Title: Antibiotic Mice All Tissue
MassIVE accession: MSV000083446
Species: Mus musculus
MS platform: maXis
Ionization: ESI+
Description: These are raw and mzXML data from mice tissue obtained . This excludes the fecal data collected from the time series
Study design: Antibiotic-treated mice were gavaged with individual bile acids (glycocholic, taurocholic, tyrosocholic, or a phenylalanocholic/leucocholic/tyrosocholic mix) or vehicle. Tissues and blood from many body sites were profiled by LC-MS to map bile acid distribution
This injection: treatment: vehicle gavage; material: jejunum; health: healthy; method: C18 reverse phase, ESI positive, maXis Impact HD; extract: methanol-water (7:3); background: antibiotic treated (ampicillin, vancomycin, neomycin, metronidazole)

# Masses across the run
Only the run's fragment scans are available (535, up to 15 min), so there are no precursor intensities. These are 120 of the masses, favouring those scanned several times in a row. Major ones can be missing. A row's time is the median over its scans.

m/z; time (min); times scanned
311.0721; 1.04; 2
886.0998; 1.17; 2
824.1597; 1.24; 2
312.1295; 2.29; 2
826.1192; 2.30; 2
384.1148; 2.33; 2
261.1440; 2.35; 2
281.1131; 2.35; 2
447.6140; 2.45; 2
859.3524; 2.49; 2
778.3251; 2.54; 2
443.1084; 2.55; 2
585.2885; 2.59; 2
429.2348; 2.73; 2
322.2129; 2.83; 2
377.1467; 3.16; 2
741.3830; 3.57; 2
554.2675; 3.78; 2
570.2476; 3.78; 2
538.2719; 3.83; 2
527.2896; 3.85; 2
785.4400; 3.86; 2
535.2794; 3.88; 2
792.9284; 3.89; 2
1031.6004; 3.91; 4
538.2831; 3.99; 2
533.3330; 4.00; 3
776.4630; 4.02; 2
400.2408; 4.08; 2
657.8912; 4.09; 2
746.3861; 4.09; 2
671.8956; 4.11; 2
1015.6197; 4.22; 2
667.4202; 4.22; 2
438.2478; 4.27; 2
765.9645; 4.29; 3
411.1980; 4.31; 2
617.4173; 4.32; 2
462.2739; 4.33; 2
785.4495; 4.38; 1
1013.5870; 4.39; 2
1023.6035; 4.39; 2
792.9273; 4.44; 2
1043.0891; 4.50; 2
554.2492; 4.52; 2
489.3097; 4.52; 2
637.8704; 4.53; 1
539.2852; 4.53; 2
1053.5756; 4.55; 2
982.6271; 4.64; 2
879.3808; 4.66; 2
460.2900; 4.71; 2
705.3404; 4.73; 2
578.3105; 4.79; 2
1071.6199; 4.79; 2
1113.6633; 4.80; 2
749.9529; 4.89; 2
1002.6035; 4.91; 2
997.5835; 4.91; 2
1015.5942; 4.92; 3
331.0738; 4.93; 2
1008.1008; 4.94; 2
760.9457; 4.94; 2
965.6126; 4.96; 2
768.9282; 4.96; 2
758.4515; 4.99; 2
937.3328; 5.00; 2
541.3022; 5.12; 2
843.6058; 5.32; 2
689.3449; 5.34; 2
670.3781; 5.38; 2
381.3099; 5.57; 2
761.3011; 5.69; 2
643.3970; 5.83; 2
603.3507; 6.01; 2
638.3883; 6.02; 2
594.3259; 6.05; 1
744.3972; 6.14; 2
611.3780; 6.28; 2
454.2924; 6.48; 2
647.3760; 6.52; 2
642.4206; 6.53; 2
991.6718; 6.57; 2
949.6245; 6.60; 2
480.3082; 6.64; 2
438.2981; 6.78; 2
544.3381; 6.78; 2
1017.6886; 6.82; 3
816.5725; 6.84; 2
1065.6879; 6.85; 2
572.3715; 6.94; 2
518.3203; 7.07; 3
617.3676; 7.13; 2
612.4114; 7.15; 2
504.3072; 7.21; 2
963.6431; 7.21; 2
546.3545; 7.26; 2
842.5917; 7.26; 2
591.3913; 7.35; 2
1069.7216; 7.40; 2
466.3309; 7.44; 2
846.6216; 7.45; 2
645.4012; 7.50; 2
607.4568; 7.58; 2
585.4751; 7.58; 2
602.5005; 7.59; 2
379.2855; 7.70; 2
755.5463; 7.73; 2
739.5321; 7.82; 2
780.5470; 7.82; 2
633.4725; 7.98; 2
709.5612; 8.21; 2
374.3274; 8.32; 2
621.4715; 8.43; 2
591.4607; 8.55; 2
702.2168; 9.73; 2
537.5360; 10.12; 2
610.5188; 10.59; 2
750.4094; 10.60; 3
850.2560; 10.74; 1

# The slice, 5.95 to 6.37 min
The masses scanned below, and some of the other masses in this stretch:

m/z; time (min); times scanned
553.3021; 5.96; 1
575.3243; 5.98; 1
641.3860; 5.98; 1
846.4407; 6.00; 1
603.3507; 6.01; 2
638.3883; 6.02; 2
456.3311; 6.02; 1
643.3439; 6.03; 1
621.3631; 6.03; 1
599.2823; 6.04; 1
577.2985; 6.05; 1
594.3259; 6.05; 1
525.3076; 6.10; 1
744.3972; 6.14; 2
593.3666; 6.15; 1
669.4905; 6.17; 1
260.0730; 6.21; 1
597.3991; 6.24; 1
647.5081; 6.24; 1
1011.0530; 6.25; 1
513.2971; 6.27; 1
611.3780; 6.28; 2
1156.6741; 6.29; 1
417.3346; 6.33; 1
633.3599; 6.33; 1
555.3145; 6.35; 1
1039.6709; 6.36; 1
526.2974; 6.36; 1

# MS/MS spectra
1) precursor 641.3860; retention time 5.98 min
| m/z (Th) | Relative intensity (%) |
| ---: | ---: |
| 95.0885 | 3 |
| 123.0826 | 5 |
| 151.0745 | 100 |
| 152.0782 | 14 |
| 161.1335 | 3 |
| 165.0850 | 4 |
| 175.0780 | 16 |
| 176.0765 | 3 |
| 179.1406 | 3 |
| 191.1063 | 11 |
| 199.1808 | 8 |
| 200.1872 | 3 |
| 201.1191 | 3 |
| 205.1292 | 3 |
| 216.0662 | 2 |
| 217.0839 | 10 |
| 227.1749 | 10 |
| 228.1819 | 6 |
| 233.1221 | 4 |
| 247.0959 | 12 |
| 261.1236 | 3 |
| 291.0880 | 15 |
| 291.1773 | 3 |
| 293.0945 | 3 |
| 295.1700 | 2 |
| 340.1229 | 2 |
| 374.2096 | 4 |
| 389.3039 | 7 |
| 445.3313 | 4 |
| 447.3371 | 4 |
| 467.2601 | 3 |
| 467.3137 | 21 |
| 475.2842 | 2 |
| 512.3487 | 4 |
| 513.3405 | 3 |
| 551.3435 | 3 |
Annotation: Best ion formula, uncertain: C34H57O11+. This scan alone may not settle the call. (p = 0.75).
Fragment ions: m/z 447.3371 C24H47O7+; m/z 445.3313 C28H45O4+; m/z 389.3039 C25H41O3+; m/z 291.0880 C15H15O6+; m/z 247.0959 C14H15O4+; m/z 217.0839 C13H13O3+; m/z 191.1063 C12H15O2+; m/z 151.0745 C9H11O2+

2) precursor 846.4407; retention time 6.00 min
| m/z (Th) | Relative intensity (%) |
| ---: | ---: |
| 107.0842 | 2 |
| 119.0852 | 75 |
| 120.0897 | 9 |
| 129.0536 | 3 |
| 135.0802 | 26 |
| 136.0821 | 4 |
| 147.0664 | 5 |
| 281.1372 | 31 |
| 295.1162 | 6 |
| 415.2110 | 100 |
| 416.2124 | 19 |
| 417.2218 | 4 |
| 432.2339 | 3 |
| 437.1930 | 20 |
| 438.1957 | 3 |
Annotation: Best ion formula, uncertain: C48H64NO12+. Another ion of the same compound would help confirm this. (p = 0.70).
Fragment ions: m/z 295.1162 C15H19O6+; m/z 281.1372 C15H21O5+; m/z 147.0664 C6H11O4+; m/z 135.0802 C9H11O+; m/z 119.0852 C9H11+

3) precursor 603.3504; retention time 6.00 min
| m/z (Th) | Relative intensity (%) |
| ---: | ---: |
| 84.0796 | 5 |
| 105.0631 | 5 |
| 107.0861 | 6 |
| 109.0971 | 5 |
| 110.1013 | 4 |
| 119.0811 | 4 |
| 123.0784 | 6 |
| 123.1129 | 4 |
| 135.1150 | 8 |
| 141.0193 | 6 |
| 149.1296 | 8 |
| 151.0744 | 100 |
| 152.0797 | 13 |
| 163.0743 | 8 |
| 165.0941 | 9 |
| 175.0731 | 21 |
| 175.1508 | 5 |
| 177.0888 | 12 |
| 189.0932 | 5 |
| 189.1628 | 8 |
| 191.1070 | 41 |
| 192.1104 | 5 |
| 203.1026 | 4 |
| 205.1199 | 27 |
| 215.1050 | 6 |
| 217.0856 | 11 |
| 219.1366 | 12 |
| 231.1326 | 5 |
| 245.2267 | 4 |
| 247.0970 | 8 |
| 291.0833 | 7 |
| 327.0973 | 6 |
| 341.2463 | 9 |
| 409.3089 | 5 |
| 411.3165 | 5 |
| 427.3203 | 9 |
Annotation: Ion formula C34H51O9+; adduct and structure open. (p = 0.92).
Fragment ions: m/z 427.3203 C28H43O3+; m/z 409.3089 C28H41O2+; m/z 341.2463 C23H33O2+; m/z 247.0970 C14H15O4+; m/z 245.2267 C18H29+; m/z 219.1366 C14H19O2+; m/z 217.0856 C13H13O3+; m/z 215.1050 C14H15O2+; m/z 191.1070 C12H15O2+; m/z 189.1628 C14H21+; m/z 189.0932 C12H13O2+; m/z 163.0743 C10H11O2+; m/z 151.0744 C9H11O2+; m/z 141.0193 C6H5O4+; m/z 107.0861 C8H11+

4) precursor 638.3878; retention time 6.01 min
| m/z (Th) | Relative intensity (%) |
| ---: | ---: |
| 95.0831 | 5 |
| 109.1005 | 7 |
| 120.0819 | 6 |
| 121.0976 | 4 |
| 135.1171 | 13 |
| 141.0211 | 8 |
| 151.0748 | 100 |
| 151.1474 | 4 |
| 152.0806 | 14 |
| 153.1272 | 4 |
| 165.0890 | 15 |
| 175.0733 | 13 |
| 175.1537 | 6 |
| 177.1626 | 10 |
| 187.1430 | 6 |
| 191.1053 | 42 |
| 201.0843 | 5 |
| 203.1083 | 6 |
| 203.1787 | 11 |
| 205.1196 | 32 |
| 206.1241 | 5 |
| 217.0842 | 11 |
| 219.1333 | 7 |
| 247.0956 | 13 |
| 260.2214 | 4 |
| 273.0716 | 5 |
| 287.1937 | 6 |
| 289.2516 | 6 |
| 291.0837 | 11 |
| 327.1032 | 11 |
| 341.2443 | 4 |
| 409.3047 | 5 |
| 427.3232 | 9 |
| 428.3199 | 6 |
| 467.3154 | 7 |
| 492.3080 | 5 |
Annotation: Likely formula C34H52O10 ([M+NH4]+, ion C34H56NO10+). (p = 0.95). Class: Prenol lipids.
Fragment ions: m/z 492.3080 C31H42NO4+; m/z 428.3199 C27H42NO3+; m/z 427.3232 C28H43O3+; m/z 327.1032 C22H15O3+; m/z 289.2516 C20H33O+; m/z 260.2214 C14H30NO3+; m/z 247.0956 C14H15O4+; m/z 217.0842 C13H13O3+; m/z 203.1787 C15H23+; m/z 203.1083 C13H15O2+; m/z 191.1053 C12H15O2+; m/z 177.1626 C13H21+; m/z 153.1272 C10H17O+; m/z 151.1474 C11H19+; m/z 151.0748 C9H11O2+; m/z 135.1171 C10H15+; m/z 109.1005 C8H13+

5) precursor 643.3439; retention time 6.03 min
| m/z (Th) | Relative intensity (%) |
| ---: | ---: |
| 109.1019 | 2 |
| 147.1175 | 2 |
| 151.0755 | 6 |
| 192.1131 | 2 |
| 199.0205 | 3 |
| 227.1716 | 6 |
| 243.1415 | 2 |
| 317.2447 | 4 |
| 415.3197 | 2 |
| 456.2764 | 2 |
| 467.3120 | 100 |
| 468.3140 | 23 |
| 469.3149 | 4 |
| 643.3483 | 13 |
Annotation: Elutes with scan 4, and the two masses fit one molecule, C34H52O10, as [M+NH4]+ there and [M+Na]+ here. The ion is then C34H52NaO10+.
Fragment ions: m/z 643.3483 C34H52NaO10+ precursor; m/z 467.3120 C28H44NaO4+; m/z 151.0755 C9H11O2+

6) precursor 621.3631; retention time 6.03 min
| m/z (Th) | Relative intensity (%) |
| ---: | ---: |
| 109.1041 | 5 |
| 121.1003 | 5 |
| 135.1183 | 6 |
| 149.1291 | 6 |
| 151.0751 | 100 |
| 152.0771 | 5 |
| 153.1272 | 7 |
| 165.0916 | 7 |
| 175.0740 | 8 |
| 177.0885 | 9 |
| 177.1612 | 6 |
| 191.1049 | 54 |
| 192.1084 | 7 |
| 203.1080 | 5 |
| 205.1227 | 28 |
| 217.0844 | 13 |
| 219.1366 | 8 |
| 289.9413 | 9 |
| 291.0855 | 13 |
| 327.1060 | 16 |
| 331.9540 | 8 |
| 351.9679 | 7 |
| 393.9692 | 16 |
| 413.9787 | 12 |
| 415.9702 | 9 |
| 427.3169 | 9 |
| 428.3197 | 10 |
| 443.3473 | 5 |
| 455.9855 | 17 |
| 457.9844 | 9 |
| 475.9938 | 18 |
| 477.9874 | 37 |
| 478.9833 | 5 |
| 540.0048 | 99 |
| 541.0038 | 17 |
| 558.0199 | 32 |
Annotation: Likely formula C34H52O10 ([M+H]+, ion C34H53O10+). Some main peaks are unassigned, so the spectrum may be mixed.

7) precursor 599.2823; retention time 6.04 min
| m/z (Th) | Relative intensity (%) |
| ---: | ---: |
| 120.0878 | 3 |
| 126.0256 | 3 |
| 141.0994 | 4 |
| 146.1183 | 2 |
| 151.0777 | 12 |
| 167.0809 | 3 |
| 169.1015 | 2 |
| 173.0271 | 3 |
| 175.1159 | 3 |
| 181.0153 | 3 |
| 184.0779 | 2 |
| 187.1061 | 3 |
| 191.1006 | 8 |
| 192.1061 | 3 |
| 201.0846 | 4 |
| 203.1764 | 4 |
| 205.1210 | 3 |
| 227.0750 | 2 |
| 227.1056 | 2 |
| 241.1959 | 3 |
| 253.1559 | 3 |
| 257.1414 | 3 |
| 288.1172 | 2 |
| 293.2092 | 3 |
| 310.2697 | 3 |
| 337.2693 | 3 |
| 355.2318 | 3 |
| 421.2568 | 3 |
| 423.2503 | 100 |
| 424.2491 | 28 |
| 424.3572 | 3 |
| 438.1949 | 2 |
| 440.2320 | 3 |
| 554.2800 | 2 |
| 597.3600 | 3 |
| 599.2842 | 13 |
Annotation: Best ion formula, uncertain: C31H44NaO10+. This scan alone may not settle the call. (p = 0.71).
Fragment ions: m/z 599.2842 C31H44NaO10+ precursor; m/z 423.2503 C25H36NaO4+

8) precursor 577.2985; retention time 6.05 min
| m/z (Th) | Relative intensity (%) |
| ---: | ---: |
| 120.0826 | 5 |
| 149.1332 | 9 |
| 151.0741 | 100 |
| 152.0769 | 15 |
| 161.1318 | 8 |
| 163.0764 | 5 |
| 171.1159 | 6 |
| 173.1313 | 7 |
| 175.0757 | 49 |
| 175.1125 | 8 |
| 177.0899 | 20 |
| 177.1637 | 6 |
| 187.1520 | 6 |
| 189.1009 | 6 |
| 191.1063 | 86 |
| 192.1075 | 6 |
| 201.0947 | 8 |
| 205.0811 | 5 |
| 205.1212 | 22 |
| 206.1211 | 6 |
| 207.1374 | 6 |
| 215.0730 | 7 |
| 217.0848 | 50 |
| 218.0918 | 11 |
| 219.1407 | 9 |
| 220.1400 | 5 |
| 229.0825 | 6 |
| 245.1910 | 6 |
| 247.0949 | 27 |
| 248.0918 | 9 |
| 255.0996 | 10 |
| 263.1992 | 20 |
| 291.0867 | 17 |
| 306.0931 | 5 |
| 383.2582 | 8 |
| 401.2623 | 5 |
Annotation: Best ion formula, uncertain: C31H45O10+. (p = 0.63).
Fragment ions: m/z 383.2582 C25H35O3+; m/z 291.0867 C15H15O6+; m/z 263.1992 C17H27O2+; m/z 255.0996 C16H15O3+; m/z 247.0949 C14H15O4+; m/z 245.1910 C17H25O+; m/z 219.1407 C14H19O2+; m/z 217.0848 C13H13O3+; m/z 215.0730 C13H11O3+; m/z 207.1374 C13H19O2+; m/z 205.1212 C13H17O2+; m/z 191.1063 C12H15O2+; m/z 177.1637 C13H21+; m/z 177.0899 C11H13O2+; m/z 175.1125 C12H15O+; m/z 175.0757 C11H11O2+; m/z 173.1313 C13H17+; m/z 171.1159 C13H15+; m/z 163.0764 C10H11O2+; m/z 161.1318 C12H17+; m/z 151.0741 C9H11O2+; m/z 149.1332 C11H17+

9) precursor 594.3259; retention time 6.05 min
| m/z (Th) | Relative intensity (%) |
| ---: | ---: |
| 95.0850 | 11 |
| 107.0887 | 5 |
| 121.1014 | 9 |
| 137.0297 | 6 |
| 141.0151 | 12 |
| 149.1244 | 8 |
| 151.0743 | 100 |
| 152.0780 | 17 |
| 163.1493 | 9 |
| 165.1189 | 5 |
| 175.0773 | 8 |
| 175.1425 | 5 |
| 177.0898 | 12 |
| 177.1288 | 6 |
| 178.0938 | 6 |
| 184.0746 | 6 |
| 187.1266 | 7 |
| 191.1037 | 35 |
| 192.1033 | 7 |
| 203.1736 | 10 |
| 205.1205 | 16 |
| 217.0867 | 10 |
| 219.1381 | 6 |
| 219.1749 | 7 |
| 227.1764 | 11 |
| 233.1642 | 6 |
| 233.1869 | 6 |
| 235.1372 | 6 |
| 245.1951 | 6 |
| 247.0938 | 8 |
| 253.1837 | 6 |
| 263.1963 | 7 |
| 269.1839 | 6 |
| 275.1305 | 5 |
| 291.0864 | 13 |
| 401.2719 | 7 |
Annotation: Likely formula C31H44O10 ([M+NH4]+, ion C31H48NO10+). This scan alone may not settle the call. (p = 0.88).
Fragment ions: m/z 401.2719 C25H37O4+; m/z 291.0864 C15H15O6+; m/z 219.1749 C15H23O+; m/z 219.1381 C14H19O2+; m/z 217.0867 C13H13O3+; m/z 205.1205 C13H17O2+; m/z 192.1033 C11H14NO2+; m/z 177.1288 C12H17O+; m/z 177.0898 C11H13O2+; m/z 175.0773 C11H11O2+; m/z 163.1493 C12H19+; m/z 151.0743 C9H11O2+; m/z 121.1014 C9H13+; m/z 95.0850 C7H11+

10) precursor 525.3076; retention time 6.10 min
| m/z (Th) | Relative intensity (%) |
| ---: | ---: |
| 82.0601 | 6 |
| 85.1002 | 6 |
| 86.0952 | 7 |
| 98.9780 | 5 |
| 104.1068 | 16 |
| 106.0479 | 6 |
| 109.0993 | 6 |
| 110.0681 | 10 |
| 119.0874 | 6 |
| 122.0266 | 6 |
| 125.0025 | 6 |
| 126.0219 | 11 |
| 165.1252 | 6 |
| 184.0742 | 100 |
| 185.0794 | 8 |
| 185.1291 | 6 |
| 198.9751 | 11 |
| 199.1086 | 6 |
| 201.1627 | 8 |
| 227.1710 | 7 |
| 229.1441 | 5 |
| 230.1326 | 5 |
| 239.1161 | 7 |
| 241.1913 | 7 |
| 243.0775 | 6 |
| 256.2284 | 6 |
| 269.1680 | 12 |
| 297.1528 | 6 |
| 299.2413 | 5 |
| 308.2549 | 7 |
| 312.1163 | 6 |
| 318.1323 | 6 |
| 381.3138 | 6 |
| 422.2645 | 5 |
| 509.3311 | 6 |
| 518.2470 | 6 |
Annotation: By mass alone: 104.1068 C5H14NO+, 86.0952 C5H12N+, 85.1002 C6H13+. Formula: undetermined. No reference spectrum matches.

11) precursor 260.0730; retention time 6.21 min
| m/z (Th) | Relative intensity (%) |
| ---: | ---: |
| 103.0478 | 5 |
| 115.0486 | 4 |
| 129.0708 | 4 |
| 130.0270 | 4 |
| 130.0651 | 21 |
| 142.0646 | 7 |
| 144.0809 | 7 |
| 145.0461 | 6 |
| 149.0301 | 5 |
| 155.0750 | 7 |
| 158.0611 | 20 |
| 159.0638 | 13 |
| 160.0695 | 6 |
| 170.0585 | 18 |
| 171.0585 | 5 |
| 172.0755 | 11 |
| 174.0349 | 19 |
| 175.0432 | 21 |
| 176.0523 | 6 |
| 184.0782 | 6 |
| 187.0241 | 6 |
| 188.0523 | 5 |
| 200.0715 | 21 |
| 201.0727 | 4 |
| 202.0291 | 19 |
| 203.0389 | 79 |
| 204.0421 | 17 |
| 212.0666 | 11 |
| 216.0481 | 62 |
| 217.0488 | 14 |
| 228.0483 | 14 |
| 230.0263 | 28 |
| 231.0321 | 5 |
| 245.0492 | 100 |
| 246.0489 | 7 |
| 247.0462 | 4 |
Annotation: Likely formula C14H13NO2S ([M+H]+, ion C14H14NO2S+). (p = 0.85).
Fragment ions: m/z 230.0263 C12H8NO2S+ (loss of C2H6); m/z 228.0483 C13H10NOS+ (loss of CH4O); m/z 216.0481 C12H10NOS+ (loss of C2H4O); m/z 200.0715 C12H10NO2+ (loss of C2H4S); m/z 188.0523 C11H10NS+ (loss of C3H4O2); m/z 176.0523 C10H10NS+ (loss of C4H4O2); m/z 172.0755 C11H10NO+ (loss of C3H4OS); m/z 170.0585 C11H8NO+ (loss of C3H6OS); m/z 158.0611 C10H8NO+; m/z 144.0809 C10H10N+; m/z 142.0646 C10H8N+; m/z 130.0651 C9H8N+; m/z 129.0708 C10H9+

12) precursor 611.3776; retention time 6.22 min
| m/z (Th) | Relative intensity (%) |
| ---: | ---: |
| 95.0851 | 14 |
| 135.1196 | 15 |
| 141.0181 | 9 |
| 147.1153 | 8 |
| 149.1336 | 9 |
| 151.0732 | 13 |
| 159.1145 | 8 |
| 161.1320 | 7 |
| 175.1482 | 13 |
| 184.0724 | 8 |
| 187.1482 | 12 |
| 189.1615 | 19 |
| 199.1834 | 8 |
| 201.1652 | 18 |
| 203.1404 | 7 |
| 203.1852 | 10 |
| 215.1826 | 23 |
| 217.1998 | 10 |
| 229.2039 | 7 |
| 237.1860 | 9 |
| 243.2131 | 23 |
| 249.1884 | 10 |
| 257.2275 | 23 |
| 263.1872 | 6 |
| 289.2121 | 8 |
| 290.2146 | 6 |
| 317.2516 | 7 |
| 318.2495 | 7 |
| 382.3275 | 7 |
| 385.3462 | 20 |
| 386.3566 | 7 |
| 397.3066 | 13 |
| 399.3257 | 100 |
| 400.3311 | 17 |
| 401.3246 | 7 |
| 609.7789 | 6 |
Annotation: Likely formula C33H54O10 ([M+H]+, ion C33H55O10+). (p = 0.85). Class: Steroids and steroid derivatives.
Possible structures for C33H54O10 [M+H]+ (probability): CC(CCCC(C)C1CCC2C3C(O)CC4CC(OC5OC(C(=O)O)C(O)C(O)C5O)CCC4(C)C3CCC12C)C(=O)O (in silico) 0.15; CCC1C(O)C2C3CCC(C(C)CCC(=O)O)C3(C)CCC2C2(C)CCC(OC3OC(C(=O)O)C(O)C(O)C3O)CC12C 0.06; something else 0.79
Fragment ions: m/z 399.3257 C27H43O2+; m/z 397.3066 C27H41O2+; m/z 385.3462 C27H45O+; m/z 317.2516 C21H33O2+; m/z 263.1872 C13H27O5+; m/z 257.2275 C19H29+; m/z 243.2131 C18H27+; m/z 237.1860 C15H25O2+; m/z 201.1652 C15H21+; m/z 187.1482 C14H19+; m/z 175.1482 C13H19+; m/z 161.1320 C12H17+; m/z 149.1336 C11H17+; m/z 141.0181 C6H5O4+; m/z 95.0851 C7H11+

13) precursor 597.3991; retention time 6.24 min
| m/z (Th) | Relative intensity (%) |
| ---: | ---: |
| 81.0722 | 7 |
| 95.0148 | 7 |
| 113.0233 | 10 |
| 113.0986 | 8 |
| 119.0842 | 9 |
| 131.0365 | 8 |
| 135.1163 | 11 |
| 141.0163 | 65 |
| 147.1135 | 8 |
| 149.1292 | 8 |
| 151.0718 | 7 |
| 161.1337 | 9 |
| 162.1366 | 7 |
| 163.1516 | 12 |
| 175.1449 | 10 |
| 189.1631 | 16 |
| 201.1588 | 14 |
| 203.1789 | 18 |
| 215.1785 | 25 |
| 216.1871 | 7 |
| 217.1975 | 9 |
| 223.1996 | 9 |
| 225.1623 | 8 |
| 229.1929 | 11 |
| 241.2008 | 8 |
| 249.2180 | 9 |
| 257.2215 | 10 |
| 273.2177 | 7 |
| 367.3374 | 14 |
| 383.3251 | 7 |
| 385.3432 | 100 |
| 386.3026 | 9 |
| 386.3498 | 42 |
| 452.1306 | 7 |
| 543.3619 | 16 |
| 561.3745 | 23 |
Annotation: Likely formula C33H56O9 ([M+H]+, ion C33H57O9+). (p = 0.84). Class: Steroids and steroid derivatives.
Fragment ions: m/z 561.3745 C33H53O7+ (loss of 2 H2O); m/z 385.3432 C27H45O+; m/z 367.3374 C27H43+; m/z 225.1623 C17H21+; m/z 217.1975 C16H25+; m/z 215.1785 C16H23+; m/z 203.1789 C15H23+; m/z 189.1631 C14H21+; m/z 161.1337 C12H17+; m/z 135.1163 C10H15+; m/z 119.0842 C9H11+; m/z 113.0233 C5H5O3+

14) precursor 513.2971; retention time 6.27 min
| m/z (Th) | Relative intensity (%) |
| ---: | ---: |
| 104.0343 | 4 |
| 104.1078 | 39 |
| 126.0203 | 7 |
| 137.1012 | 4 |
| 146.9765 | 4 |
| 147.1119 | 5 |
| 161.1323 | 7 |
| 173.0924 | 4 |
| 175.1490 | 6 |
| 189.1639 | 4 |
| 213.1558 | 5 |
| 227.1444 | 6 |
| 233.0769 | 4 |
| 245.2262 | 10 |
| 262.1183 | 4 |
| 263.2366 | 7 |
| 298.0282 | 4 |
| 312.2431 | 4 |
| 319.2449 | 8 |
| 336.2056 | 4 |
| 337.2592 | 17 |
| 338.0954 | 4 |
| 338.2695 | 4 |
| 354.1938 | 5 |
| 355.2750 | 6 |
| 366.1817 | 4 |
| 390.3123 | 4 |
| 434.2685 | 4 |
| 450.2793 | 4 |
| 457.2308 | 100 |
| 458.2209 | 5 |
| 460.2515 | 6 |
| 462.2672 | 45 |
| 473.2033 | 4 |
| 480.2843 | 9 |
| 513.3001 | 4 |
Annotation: Losses from the precursor: C4H8 to 457.2308. By mass alone: 147.1119 C6H15N2O2+, 104.1078 C5H14NO+. Candidate ion formulas, none certain: C29H41N2O6+ 0.11. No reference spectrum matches.

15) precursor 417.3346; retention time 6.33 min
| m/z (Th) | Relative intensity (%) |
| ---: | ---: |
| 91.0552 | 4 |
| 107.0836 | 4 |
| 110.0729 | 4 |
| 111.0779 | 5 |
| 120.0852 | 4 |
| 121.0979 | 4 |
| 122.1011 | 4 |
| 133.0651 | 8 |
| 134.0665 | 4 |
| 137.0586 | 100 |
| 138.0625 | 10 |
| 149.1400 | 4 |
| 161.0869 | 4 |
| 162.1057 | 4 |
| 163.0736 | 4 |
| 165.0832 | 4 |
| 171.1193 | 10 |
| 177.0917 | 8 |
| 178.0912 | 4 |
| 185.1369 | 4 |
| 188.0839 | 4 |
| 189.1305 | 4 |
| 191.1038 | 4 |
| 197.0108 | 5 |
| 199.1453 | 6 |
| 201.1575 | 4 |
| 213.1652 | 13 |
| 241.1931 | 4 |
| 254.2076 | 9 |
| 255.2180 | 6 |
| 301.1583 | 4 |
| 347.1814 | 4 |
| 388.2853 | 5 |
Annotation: Best ion formula, uncertain: C27H45O3+. This spectrum alone may not be enough to confirm it. (p = 0.69).
Possible structures for C27H44O3 [M+H]+ (probability): Tigogenin, CC1CCC2(OC1)OC1CC3C4CCC5CC(O)CCC5(C)C4CCC3(C)C1C2C 0.24; CC1CCC2(OC1)OC1CC3C4CCC5CCC(O)CC5(C)C4CCC3(C)C1C2C 0.11; CC1=C(CCC(C)CO)OC2CC3C4CCC5CC(O)CCC5(C)C4CCC3(C)C12 0.06; CC1CCC2(OC1)OC1CC3C4CCC5CCCCC5(C)C4CC(O)C3(C)C1C2C 0.05; CC1COC2(CC3C(CC4C5CCC6CC(O)CCC6(C)C5CCC34C)O2)C(C)C1 0.03; something else 0.51
Fragment ions: m/z 213.1652 C16H21+; m/z 177.0917 C11H13O2+; m/z 137.0586 C8H9O2+; m/z 133.0651 C9H9O+; m/z 91.0552 C7H7+

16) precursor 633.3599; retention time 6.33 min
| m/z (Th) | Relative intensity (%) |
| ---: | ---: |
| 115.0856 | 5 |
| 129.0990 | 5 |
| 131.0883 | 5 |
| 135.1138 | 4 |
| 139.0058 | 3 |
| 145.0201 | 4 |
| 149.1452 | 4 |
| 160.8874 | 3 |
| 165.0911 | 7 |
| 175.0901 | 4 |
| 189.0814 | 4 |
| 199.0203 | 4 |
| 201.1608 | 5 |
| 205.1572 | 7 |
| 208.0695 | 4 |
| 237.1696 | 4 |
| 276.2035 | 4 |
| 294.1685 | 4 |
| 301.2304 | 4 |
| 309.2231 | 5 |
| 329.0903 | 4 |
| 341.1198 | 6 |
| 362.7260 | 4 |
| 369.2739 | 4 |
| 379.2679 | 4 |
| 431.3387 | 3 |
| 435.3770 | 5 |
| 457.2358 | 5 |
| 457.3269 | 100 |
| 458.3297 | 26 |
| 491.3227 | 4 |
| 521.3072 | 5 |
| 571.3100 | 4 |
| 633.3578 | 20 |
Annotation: Appears at about the same time as scan 12, and together they fit one molecule, C33H54O10, as [M+H]+ there and [M+Na]+ here. So this ion is probably C33H54NaO10+.
Fragment ions: m/z 633.3578 C33H54NaO10+ precursor; m/z 457.3269 C27H46NaO4+; m/z 369.2739 C23H38NaO2+; m/z 309.2231 C22H29O+; m/z 165.0911 C10H13O2+

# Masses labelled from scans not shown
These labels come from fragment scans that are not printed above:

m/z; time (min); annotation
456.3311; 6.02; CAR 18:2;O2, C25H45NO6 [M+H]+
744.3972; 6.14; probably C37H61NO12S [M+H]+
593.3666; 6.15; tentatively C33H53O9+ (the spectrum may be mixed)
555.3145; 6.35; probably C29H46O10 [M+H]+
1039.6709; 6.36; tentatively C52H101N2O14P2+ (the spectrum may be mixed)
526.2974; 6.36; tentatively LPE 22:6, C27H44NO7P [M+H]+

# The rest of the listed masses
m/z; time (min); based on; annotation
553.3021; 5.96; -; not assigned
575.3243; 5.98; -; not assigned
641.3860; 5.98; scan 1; tentatively C34H57O11+
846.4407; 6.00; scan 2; tentatively C48H64NO12+
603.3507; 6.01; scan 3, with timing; probably [M+H-H2O]+ of the molecule that gives 621.3631 (C34H52O10)
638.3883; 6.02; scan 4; probably C34H52O10 [M+NH4]+
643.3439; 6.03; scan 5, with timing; probably [M+Na]+ of the molecule that gives 621.3631 (C34H52O10)
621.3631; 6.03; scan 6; probably C34H52O10 [M+H]+ (the spectrum may be mixed)
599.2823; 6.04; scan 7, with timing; probably [M+Na]+ of the molecule that gives 594.3259 (C31H44O10)
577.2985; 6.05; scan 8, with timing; probably [M+H]+ of the molecule that gives 594.3259 (C31H44O10)
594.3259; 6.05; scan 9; probably C31H44O10 [M+NH4]+
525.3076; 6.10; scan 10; not assigned
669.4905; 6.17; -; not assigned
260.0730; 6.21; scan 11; probably C14H13NO2S [M+H]+
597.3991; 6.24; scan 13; probably C33H56O9 [M+H]+
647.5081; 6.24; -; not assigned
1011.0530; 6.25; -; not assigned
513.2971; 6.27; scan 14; not assigned
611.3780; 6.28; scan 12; probably C33H54O10 [M+H]+
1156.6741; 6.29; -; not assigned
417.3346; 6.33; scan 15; tentatively C27H45O3+
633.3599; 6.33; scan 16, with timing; probably [M+Na]+ of the molecule that gives 611.3780 (C33H54O10)

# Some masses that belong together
- At 6.03 min, 3 masses probably come from one molecule, C34H52O10: 621.3631 [M+H]+, 643.3439 [M+Na]+ and 603.3507 [M+H-H2O]+.
- At 6.05 min, 3 masses probably come from one molecule, C31H44O10: 594.3259 [M+NH4]+, 577.2985 [M+H]+ and 599.2823 [M+Na]+.
- At 6.28 min, 2 masses probably come from one molecule, C33H54O10: 611.3780 [M+H]+ and 633.3599 [M+Na]+.